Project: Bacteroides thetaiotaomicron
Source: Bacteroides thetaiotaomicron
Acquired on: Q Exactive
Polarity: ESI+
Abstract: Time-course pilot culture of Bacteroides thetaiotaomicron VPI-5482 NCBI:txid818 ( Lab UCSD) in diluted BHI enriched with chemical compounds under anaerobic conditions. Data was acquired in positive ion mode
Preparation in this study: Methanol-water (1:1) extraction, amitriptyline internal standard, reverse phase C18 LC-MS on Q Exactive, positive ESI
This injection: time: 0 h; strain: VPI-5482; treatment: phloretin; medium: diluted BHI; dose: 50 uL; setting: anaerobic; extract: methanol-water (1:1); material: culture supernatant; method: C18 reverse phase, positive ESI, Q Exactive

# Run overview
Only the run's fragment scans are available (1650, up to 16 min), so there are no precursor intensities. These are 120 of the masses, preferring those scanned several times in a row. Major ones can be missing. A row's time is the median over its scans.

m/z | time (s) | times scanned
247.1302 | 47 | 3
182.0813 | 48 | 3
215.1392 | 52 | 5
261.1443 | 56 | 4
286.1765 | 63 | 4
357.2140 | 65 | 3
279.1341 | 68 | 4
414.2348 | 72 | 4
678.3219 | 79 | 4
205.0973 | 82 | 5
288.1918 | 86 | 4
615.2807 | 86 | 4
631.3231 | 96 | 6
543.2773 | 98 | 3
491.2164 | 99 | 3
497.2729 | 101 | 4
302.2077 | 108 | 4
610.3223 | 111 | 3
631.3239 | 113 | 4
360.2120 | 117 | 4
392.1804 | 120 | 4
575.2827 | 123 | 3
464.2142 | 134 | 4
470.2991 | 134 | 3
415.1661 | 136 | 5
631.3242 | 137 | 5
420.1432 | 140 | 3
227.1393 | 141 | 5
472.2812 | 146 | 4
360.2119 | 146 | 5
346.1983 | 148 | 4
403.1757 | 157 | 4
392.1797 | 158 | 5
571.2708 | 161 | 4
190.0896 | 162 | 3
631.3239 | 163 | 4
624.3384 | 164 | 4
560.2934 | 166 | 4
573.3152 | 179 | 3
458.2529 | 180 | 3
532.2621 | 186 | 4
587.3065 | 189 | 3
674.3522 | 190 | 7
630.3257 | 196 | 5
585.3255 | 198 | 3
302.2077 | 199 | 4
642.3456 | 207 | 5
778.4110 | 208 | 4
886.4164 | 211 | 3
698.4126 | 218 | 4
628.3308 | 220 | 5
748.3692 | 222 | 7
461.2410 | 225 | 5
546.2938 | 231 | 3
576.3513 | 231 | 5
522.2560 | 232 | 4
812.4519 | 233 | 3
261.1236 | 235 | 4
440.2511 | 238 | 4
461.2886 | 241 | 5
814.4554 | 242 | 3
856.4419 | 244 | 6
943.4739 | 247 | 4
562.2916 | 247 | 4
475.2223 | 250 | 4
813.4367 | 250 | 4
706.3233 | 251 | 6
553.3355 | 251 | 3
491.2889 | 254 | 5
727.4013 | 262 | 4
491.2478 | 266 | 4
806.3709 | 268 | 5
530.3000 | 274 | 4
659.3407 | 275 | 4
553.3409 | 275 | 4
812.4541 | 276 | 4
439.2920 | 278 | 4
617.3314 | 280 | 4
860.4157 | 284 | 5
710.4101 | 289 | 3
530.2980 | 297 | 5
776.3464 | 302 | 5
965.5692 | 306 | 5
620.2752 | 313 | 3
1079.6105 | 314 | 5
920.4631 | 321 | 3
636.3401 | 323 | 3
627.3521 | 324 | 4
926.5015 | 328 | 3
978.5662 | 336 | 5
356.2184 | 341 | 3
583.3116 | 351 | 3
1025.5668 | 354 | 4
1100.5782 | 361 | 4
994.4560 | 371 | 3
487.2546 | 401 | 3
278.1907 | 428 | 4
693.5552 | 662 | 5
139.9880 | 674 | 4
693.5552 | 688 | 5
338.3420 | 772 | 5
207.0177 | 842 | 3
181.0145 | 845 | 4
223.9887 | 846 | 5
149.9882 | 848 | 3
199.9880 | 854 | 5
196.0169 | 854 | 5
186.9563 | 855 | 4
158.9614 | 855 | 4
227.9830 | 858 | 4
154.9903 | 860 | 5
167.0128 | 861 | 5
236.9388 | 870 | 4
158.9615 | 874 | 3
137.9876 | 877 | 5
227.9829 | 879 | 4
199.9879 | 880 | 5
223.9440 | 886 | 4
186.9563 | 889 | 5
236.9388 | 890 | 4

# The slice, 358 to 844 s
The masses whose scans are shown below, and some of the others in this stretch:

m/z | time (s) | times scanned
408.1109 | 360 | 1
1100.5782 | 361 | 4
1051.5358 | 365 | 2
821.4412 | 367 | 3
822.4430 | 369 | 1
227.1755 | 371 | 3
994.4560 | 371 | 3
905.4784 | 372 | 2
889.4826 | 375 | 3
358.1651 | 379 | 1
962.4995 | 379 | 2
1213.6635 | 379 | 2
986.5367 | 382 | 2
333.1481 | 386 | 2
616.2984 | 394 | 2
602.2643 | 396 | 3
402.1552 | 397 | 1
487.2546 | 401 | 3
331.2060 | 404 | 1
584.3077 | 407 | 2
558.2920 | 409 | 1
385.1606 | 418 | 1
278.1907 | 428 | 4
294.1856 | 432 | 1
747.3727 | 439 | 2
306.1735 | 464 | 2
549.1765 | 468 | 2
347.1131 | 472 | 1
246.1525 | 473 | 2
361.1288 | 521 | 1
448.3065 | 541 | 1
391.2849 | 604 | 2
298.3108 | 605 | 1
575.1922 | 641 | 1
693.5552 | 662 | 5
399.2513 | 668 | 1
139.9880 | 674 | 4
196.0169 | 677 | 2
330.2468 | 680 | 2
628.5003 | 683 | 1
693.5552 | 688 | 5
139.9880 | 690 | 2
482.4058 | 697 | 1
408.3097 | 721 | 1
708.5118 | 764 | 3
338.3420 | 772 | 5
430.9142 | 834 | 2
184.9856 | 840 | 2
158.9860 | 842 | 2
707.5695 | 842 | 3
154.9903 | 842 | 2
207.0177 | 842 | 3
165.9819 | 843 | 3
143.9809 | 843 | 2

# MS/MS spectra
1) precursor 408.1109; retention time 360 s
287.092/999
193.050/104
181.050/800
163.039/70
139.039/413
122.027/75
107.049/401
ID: Ion formula C19H22NO7S+; adduct and structure open. Confidence 0.98.
Assigned peaks:
- m/z 287.092 C16H15O5+
- m/z 193.050 C10H9O4+
- m/z 181.050 C9H9O4+
- m/z 163.039 C9H7O3+
- m/z 139.039 C7H7O3+
- m/z 122.027 C3H8NO2S+
- m/z 107.049 C7H7O+

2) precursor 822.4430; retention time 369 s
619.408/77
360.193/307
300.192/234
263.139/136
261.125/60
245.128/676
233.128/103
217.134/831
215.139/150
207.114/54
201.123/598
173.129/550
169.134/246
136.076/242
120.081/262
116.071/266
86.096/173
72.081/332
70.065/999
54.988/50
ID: Ion C42H60N7O10+, likely [M+H]+ of C42H59N7O10; structure open. Confidence 0.99. Class: Carboxylic acids and derivatives.
Assigned peaks:
- m/z 263.139 C14H19N2O3+
- m/z 245.128 C14H17N2O2+
- m/z 233.128 C13H17N2O2+
- m/z 217.134 C13H17N2O+
- m/z 215.139 C10H19N2O3+
- m/z 201.123 C9H17N2O3+
- m/z 173.129 C8H17N2O2+
- m/z 169.134 C9H17N2O+
- m/z 136.076 C8H10NO+
- m/z 120.081 C8H10N+
- m/z 116.071 C5H10NO2+
- m/z 86.096 C5H12N+
- m/z 72.081 C4H10N+
- m/z 70.065 C4H8N+
Structure candidates for C42H59N7O10 [M+H]+, most likely first:
- CC(C)CC(NC(=O)C(N)CO)C(=O)NC(C(=O)NC(Cc1ccc(O)cc1)C(=O)N1CCCC1C(=O)NC(Cc1ccccc1)C(=O)N1CCCC1C(=O)O)C(C)C (in silico): 0.07
- CCC(C)C(NC(=O)C(N)CO)C(=O)NC(C(=O)NC(Cc1ccc(O)cc1)C(=O)N1CCCC1C(=O)NC(Cc1ccccc1)C(=O)N1CCCC1C(=O)O)C(C)C (in silico): 0.03
- something else: 0.90

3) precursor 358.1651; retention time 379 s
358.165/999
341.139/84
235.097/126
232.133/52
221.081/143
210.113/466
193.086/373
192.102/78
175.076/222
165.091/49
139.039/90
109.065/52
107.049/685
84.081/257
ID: Ion formula C20H24NO5+; adduct and structure open. Confidence 1.00. Class: Linear 1,3-diarylpropanoids.
Assigned peaks:
- m/z 358.165 C20H24NO5+ (precursor)
- m/z 341.139 C20H21O5+ (NH3 lost)
- m/z 235.097 C13H15O4+
- m/z 232.133 C14H18NO2+
- m/z 221.081 C12H13O4+
- m/z 210.113 C11H16NO3+
- m/z 193.086 C11H13O3+
- m/z 192.102 C11H14NO2+
- m/z 175.076 C11H11O2+
- m/z 165.091 C10H13O2+
- m/z 139.039 C7H7O3+
- m/z 109.065 C7H9O+
- m/z 107.049 C7H7O+
- m/z 84.081 C5H10N+

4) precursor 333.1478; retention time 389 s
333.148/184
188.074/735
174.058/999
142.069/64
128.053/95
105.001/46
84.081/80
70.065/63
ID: Ion C14H25N2O5S+, likely [M+H]+ of C14H24N2O5S; structure open. Confidence 0.96. Class: Carboxylic acids and derivatives.
Assigned peaks:
- m/z 333.148 C14H25N2O5S+ (precursor)
- m/z 188.074 C8H14NO2S+
- m/z 174.058 C7H12NO2S+
- m/z 142.069 C7H12NS+
- m/z 128.053 C6H10NS+
- m/z 105.001 C3H5O2S+
- m/z 84.081 C5H10N+
- m/z 70.065 C4H8N+

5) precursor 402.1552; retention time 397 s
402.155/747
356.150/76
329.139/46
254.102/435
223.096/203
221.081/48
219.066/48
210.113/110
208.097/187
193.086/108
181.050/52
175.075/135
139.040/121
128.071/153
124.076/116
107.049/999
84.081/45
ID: Ion C21H24NO7+, likely [M+H]+ of C21H23NO7; structure open. Confidence 0.95.
Assigned peaks:
- m/z 402.155 C21H24NO7+ (precursor)
- m/z 356.150 C20H22NO5+ (CH2O2 lost)
- m/z 329.139 C19H21O5+ (C2H3NO2 lost)
- m/z 254.102 C12H16NO5+
- m/z 223.096 C12H15O4+
- m/z 221.081 C12H13O4+
- m/z 219.066 C12H11O4+
- m/z 210.113 C11H16NO3+
- m/z 208.097 C11H14NO3+
- m/z 193.086 C11H13O3+
- m/z 181.050 C9H9O4+
- m/z 175.075 C11H11O2+
- m/z 139.040 C7H7O3+
- m/z 128.071 C6H10NO2+
- m/z 124.076 C7H10NO+
- m/z 107.049 C7H7O+
- m/z 84.081 C5H10N+

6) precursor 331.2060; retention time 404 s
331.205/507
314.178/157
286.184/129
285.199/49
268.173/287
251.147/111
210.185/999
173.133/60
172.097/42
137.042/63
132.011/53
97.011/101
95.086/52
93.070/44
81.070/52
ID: Ion formula C16H31N2O3S+; adduct and structure open. Confidence 0.96. Class: Carboxylic acids and derivatives.
Assigned peaks:
- m/z 331.205 C16H31N2O3S+ (precursor)
- m/z 314.178 C16H28NO3S+ (NH3 lost)
- m/z 286.184 C15H28NO2S+ (CH3NO lost)
- m/z 285.199 C15H29N2OS+ (CH2O2 lost)
- m/z 268.173 C15H26NOS+ (CH5NO2 lost)
- m/z 251.147 C15H23OS+
- m/z 210.185 C13H24NO+
- m/z 173.133 C13H17+
- m/z 172.097 C8H14NO3+
- m/z 137.042 C8H9S+
- m/z 132.011 C4H6NO2S+
- m/z 97.011 C5H5S+
- m/z 95.086 C7H11+
- m/z 93.070 C7H9+
- m/z 81.070 C6H9+

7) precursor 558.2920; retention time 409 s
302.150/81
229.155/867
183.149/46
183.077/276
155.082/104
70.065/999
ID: Ion formula C28H40N5O7+; adduct and structure open. Confidence 0.96.
Assigned peaks:
- m/z 302.150 C16H20N3O3+
- m/z 229.155 C11H21N2O3+
- m/z 183.149 C10H19N2O+
- m/z 183.077 C8H11N2O3+
- m/z 155.082 C7H11N2O2+
- m/z 70.065 C4H8N+

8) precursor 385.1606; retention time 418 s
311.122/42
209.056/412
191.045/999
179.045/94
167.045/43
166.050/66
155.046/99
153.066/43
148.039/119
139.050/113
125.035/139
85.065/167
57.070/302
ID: Ion C17H25N2O8+, likely [M+H]+ of C17H24N2O8; structure open. Confidence 0.97.
Assigned peaks:
- m/z 209.056 C9H9N2O4+
- m/z 191.045 C9H7N2O3+
- m/z 179.045 C8H7N2O3+
- m/z 167.045 C7H7N2O3+
- m/z 166.050 C8H8NO3+
- m/z 155.046 C6H7N2O3+
- m/z 153.066 C7H9N2O2+
- m/z 148.039 C8H6NO2+
- m/z 139.050 C6H7N2O2+
- m/z 125.035 C5H5N2O2+
- m/z 85.065 C5H9O+
- m/z 57.070 C4H9+

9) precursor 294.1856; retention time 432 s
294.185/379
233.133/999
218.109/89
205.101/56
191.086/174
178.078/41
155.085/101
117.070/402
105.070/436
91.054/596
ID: Ion formula C20H24NO+; adduct and structure open. Confidence 1.00.
Assigned peaks:
- m/z 294.185 C20H24NO+ (precursor)
- m/z 233.133 C18H17+ (C2H7NO lost)
- m/z 205.101 C16H13+ (C4H11NO lost)
- m/z 191.086 C15H11+
- m/z 155.085 C12H11+
- m/z 117.070 C9H9+
- m/z 105.070 C8H9+
- m/z 91.054 C7H7+

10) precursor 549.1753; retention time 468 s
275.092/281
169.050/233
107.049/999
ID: Ion formula C30H29O10+; adduct and structure open. Confidence 0.99.
Assigned peaks:
- m/z 275.092 C15H15O5+
- m/z 169.050 C8H9O4+
- m/z 107.049 C7H7O+

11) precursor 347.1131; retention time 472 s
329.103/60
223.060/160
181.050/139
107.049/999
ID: Ion C18H19O7+, likely [M+H]+ of C18H18O7; structure open. Confidence 0.99.
Assigned peaks:
- m/z 329.103 C18H17O6+ (H2O lost)
- m/z 223.060 C11H11O5+
- m/z 181.050 C9H9O4+
- m/z 107.049 C7H7O+

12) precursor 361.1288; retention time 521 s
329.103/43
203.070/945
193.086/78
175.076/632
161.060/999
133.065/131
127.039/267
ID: Best ion formula, uncertain: C19H21O7+. Confidence 0.79.
Assigned peaks:
- m/z 329.103 C18H17O6+ (CH4O lost)
- m/z 203.070 C12H11O3+
- m/z 193.086 C11H13O3+
- m/z 175.076 C11H11O2+
- m/z 161.060 C10H9O2+
- m/z 133.065 C9H9O+
- m/z 127.039 C6H7O3+

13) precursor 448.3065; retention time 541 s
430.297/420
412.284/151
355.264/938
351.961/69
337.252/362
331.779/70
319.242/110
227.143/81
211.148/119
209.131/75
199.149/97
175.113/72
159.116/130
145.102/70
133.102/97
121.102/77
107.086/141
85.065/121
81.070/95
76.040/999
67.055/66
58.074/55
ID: Ion formula C26H42NO5+; adduct and structure open. Confidence 1.00. Class: Steroids and steroid derivatives.
Assigned peaks:
- m/z 430.297 C26H40NO4+ (H2O lost)
- m/z 412.284 C26H38NO3+ (2 H2O lost)
- m/z 355.264 C24H35O2+ (C2H7NO3 lost)
- m/z 337.252 C24H33O+
- m/z 319.242 C24H31+
- m/z 227.143 C16H19O+
- m/z 211.148 C16H19+
- m/z 199.149 C15H19+
- m/z 175.113 C12H15O+
- m/z 159.116 C12H15+
- m/z 145.102 C11H13+
- m/z 133.102 C10H13+
- m/z 121.102 C9H13+
- m/z 107.086 C8H11+
- m/z 85.065 C5H9O+
- m/z 81.070 C6H9+
- m/z 76.040 C2H6NO2+
- m/z 67.055 C5H7+

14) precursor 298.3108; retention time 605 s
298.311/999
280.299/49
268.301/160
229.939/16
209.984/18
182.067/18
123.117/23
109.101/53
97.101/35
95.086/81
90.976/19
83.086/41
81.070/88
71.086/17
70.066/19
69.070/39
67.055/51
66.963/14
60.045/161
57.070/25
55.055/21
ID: Ion formula C19H40NO+; adduct and structure open. Confidence 1.00.
Assigned peaks:
- m/z 298.311 C19H40NO+ (precursor)
- m/z 280.299 C19H38N+ (H2O lost)
- m/z 268.301 C18H38N+ (CH2O lost)
- m/z 123.117 C9H15+
- m/z 109.101 C8H13+
- m/z 97.101 C7H13+
- m/z 95.086 C7H11+
- m/z 83.086 C6H11+
- m/z 81.070 C6H9+
- m/z 71.086 C5H11+
- m/z 70.066 C4H8N+
- m/z 69.070 C5H9+
- m/z 67.055 C5H7+
- m/z 60.045 C2H6NO+
- m/z 57.070 C4H9+
- m/z 55.055 C4H7+

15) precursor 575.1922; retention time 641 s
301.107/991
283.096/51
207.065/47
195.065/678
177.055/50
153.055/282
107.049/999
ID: Ion C32H31O10+, likely [M+H]+ of C32H30O10; structure open. Confidence 0.98. Class: Diarylheptanoids.
Assigned peaks:
- m/z 301.107 C17H17O5+
- m/z 283.096 C17H15O4+
- m/z 207.065 C11H11O4+
- m/z 195.065 C10H11O4+
- m/z 177.055 C10H9O3+
- m/z 153.055 C8H9O3+
- m/z 107.049 C7H7O+
Structure candidates for C32H30O10 [M+H]+, most likely first:
- COc1cc(O)c(C(=O)CCc2ccc(O)cc2)c(O)c1Cc1c(O)cc(O)c(C(=O)CCc2ccc(O)cc2)c1O (in silico): 0.21
- something else: 0.79

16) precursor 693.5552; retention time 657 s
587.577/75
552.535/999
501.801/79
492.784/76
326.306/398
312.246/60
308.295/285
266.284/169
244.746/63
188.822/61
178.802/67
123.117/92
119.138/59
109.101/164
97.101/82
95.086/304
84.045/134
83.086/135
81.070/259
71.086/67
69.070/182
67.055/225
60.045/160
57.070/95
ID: Ion C37H78N2O7P+, likely [M+H]+ of C37H77N2O7P; structure open. Confidence 0.95. Class: Organic phosphoric acids and derivatives.
Assigned peaks:
- m/z 552.535 C35H70NO3+
- m/z 326.306 C20H40NO2+
- m/z 308.295 C20H38NO+
- m/z 266.284 C18H36N+
- m/z 123.117 C9H15+
- m/z 109.101 C8H13+
- m/z 97.101 C7H13+
- m/z 95.086 C7H11+
- m/z 84.045 C4H6NO+
- m/z 83.086 C6H11+
- m/z 81.070 C6H9+
- m/z 71.086 C5H11+
- m/z 69.070 C5H9+
- m/z 67.055 C5H7+
- m/z 60.045 C2H6NO+
- m/z 57.070 C4H9+

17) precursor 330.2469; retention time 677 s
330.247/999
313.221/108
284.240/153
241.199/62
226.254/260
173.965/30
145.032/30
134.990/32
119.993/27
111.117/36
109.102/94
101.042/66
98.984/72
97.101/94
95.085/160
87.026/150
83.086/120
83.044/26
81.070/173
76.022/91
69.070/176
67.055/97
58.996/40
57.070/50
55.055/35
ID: Ion C18H36NO2S+, likely [M+H]+ of C18H35NO2S; structure open. Confidence 0.96. Class: Carboxylic acids and derivatives.
Assigned peaks:
- m/z 330.247 C18H36NO2S+ (precursor)
- m/z 284.240 C17H34NS+ (CH2O2 lost)
- m/z 241.199 C15H29S+ (C3H7NO2 lost)
- m/z 226.254 C15H32N+
- m/z 145.032 C6H9O2S+
- m/z 111.117 C8H15+
- m/z 109.102 C8H13+
- m/z 101.042 C5H9S+
- m/z 97.101 C7H13+
- m/z 95.085 C7H11+
- m/z 87.026 C4H7S+
- m/z 83.086 C6H11+
- m/z 81.070 C6H9+
- m/z 76.022 C2H6NS+
- m/z 69.070 C5H9+
- m/z 67.055 C5H7+
- m/z 58.996 C2H3S+
- m/z 57.070 C4H9+
- m/z 55.055 C4H7+
Structure candidates for C18H35NO2S [M+H]+, most likely first:
- CCCCCCCCCCCCCCC1NC(C(=O)O)CS1 (in silico): 0.21
- something else: 0.79

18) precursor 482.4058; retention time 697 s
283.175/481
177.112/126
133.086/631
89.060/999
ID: Ion C25H56NO7+, likely [M+NH4]+ of C25H52O7; structure open. Confidence 0.93.
Assigned peaks:
- m/z 283.175 C12H27O7+
Structure candidates for C25H52O7 [M+NH4]+, most likely first:
- CCCCCCCCCCCCCOCCOCCOCCOCCOCCOCCO: 0.28
- CCCCCCCCCCCC(C)OCCOCCOCCOCCOCCOCCO (in silico): 0.06
- something else: 0.66

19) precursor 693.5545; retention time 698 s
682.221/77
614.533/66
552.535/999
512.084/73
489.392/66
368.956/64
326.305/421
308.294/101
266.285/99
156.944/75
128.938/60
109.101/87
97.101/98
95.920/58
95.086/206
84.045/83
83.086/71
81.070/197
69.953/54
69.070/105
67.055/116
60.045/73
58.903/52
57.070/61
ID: Ion C37H78N2O7P+, likely [M+H]+ of C37H77N2O7P; structure open. Confidence 0.95. Class: Organic phosphoric acids and derivatives.
Assigned peaks:
- m/z 552.535 C35H70NO3+
- m/z 326.305 C20H40NO2+
- m/z 308.294 C20H38NO+
- m/z 266.285 C18H36N+
- m/z 109.101 C8H13+
- m/z 97.101 C7H13+
- m/z 95.086 C7H11+
- m/z 84.045 C4H6NO+
- m/z 83.086 C6H11+
- m/z 81.070 C6H9+
- m/z 69.070 C5H9+
- m/z 67.055 C5H7+
- m/z 60.045 C2H6NO+
- m/z 57.070 C4H9+

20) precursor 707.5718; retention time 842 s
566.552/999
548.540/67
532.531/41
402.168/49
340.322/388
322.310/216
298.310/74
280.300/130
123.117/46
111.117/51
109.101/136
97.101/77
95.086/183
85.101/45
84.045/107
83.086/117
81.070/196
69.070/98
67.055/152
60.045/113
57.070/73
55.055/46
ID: Ion C38H80N2O7P+, likely [M+H]+ of C38H79N2O7P; structure open. Confidence 0.96. Class: Organic phosphoric acids and derivatives.
Assigned peaks:
- m/z 566.552 C36H72NO3+
- m/z 548.540 C36H70NO2+
- m/z 340.322 C21H42NO2+
- m/z 322.310 C21H40NO+
- m/z 298.310 C19H40NO+
- m/z 280.300 C19H38N+
- m/z 123.117 C9H15+
- m/z 111.117 C8H15+
- m/z 109.101 C8H13+
- m/z 97.101 C7H13+
- m/z 95.086 C7H11+
- m/z 85.101 C6H13+
- m/z 84.045 C4H6NO+
- m/z 83.086 C6H11+
- m/z 81.070 C6H9+
- m/z 69.070 C5H9+
- m/z 67.055 C5H7+
- m/z 60.045 C2H6NO+
- m/z 57.070 C4H9+
- m/z 55.055 C4H7+

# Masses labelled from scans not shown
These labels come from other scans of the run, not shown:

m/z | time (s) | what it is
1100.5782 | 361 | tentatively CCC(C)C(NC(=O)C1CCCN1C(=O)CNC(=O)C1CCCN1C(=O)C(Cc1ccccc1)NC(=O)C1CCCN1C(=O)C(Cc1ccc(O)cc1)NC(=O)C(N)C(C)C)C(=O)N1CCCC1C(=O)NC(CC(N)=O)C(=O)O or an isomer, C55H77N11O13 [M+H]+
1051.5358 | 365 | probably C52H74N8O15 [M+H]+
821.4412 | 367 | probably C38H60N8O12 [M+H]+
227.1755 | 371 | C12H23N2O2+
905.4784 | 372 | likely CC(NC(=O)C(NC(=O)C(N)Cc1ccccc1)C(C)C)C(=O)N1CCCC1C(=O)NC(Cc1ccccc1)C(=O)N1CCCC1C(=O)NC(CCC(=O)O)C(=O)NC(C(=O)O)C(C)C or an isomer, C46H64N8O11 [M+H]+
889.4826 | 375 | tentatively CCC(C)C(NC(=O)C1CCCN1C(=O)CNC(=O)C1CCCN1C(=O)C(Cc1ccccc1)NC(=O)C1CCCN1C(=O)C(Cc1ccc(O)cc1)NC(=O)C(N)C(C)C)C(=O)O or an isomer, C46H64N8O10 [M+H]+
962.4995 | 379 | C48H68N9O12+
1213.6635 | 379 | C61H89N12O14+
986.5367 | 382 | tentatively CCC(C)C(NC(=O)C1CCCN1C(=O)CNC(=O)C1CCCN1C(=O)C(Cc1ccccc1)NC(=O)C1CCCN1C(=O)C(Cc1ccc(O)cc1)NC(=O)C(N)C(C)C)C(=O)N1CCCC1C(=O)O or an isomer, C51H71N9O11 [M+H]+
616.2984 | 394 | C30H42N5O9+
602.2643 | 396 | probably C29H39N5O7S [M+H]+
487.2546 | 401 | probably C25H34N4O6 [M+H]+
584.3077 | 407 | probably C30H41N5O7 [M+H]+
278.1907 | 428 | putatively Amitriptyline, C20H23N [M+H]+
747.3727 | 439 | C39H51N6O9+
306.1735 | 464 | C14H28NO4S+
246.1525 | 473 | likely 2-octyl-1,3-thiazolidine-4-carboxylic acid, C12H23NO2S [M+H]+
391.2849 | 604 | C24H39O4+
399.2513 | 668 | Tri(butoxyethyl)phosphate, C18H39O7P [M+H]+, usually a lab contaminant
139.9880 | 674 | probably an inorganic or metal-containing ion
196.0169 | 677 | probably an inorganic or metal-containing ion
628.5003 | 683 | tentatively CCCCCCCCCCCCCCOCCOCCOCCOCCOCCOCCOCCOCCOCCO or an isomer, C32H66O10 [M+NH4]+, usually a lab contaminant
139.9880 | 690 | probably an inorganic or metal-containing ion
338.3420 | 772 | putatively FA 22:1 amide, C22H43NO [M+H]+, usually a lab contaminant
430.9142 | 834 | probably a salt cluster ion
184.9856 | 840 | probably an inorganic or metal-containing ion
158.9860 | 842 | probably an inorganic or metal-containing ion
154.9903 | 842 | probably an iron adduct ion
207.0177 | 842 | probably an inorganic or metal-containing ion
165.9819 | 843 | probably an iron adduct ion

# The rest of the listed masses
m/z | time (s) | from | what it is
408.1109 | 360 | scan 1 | C19H22NO7S+
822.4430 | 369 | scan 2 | probably C42H59N7O10 [M+H]+
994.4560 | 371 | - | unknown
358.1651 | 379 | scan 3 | C20H24NO5+
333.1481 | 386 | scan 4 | probably C14H24N2O5S [M+H]+
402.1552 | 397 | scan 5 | probably C21H23NO7 [M+H]+
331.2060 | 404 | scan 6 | C16H31N2O3S+
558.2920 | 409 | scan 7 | C28H40N5O7+
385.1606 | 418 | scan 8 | probably C17H24N2O8 [M+H]+
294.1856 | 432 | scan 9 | C20H24NO+
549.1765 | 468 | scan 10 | C30H29O10+
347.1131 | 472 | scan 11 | probably C18H18O7 [M+H]+
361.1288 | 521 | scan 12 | tentatively C19H21O7+
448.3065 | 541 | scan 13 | C26H42NO5+
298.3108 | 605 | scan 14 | C19H40NO+
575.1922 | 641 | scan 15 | probably C32H30O10 [M+H]+
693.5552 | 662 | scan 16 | probably C37H77N2O7P [M+H]+
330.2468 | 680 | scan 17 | probably C18H35NO2S [M+H]+
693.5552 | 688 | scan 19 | probably C37H77N2O7P [M+H]+
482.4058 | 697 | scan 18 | probably C25H52O7 [M+NH4]+, in a PEG-type series, so probably a contaminant
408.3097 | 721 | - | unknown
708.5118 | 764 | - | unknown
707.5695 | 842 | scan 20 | probably C38H79N2O7P [M+H]+
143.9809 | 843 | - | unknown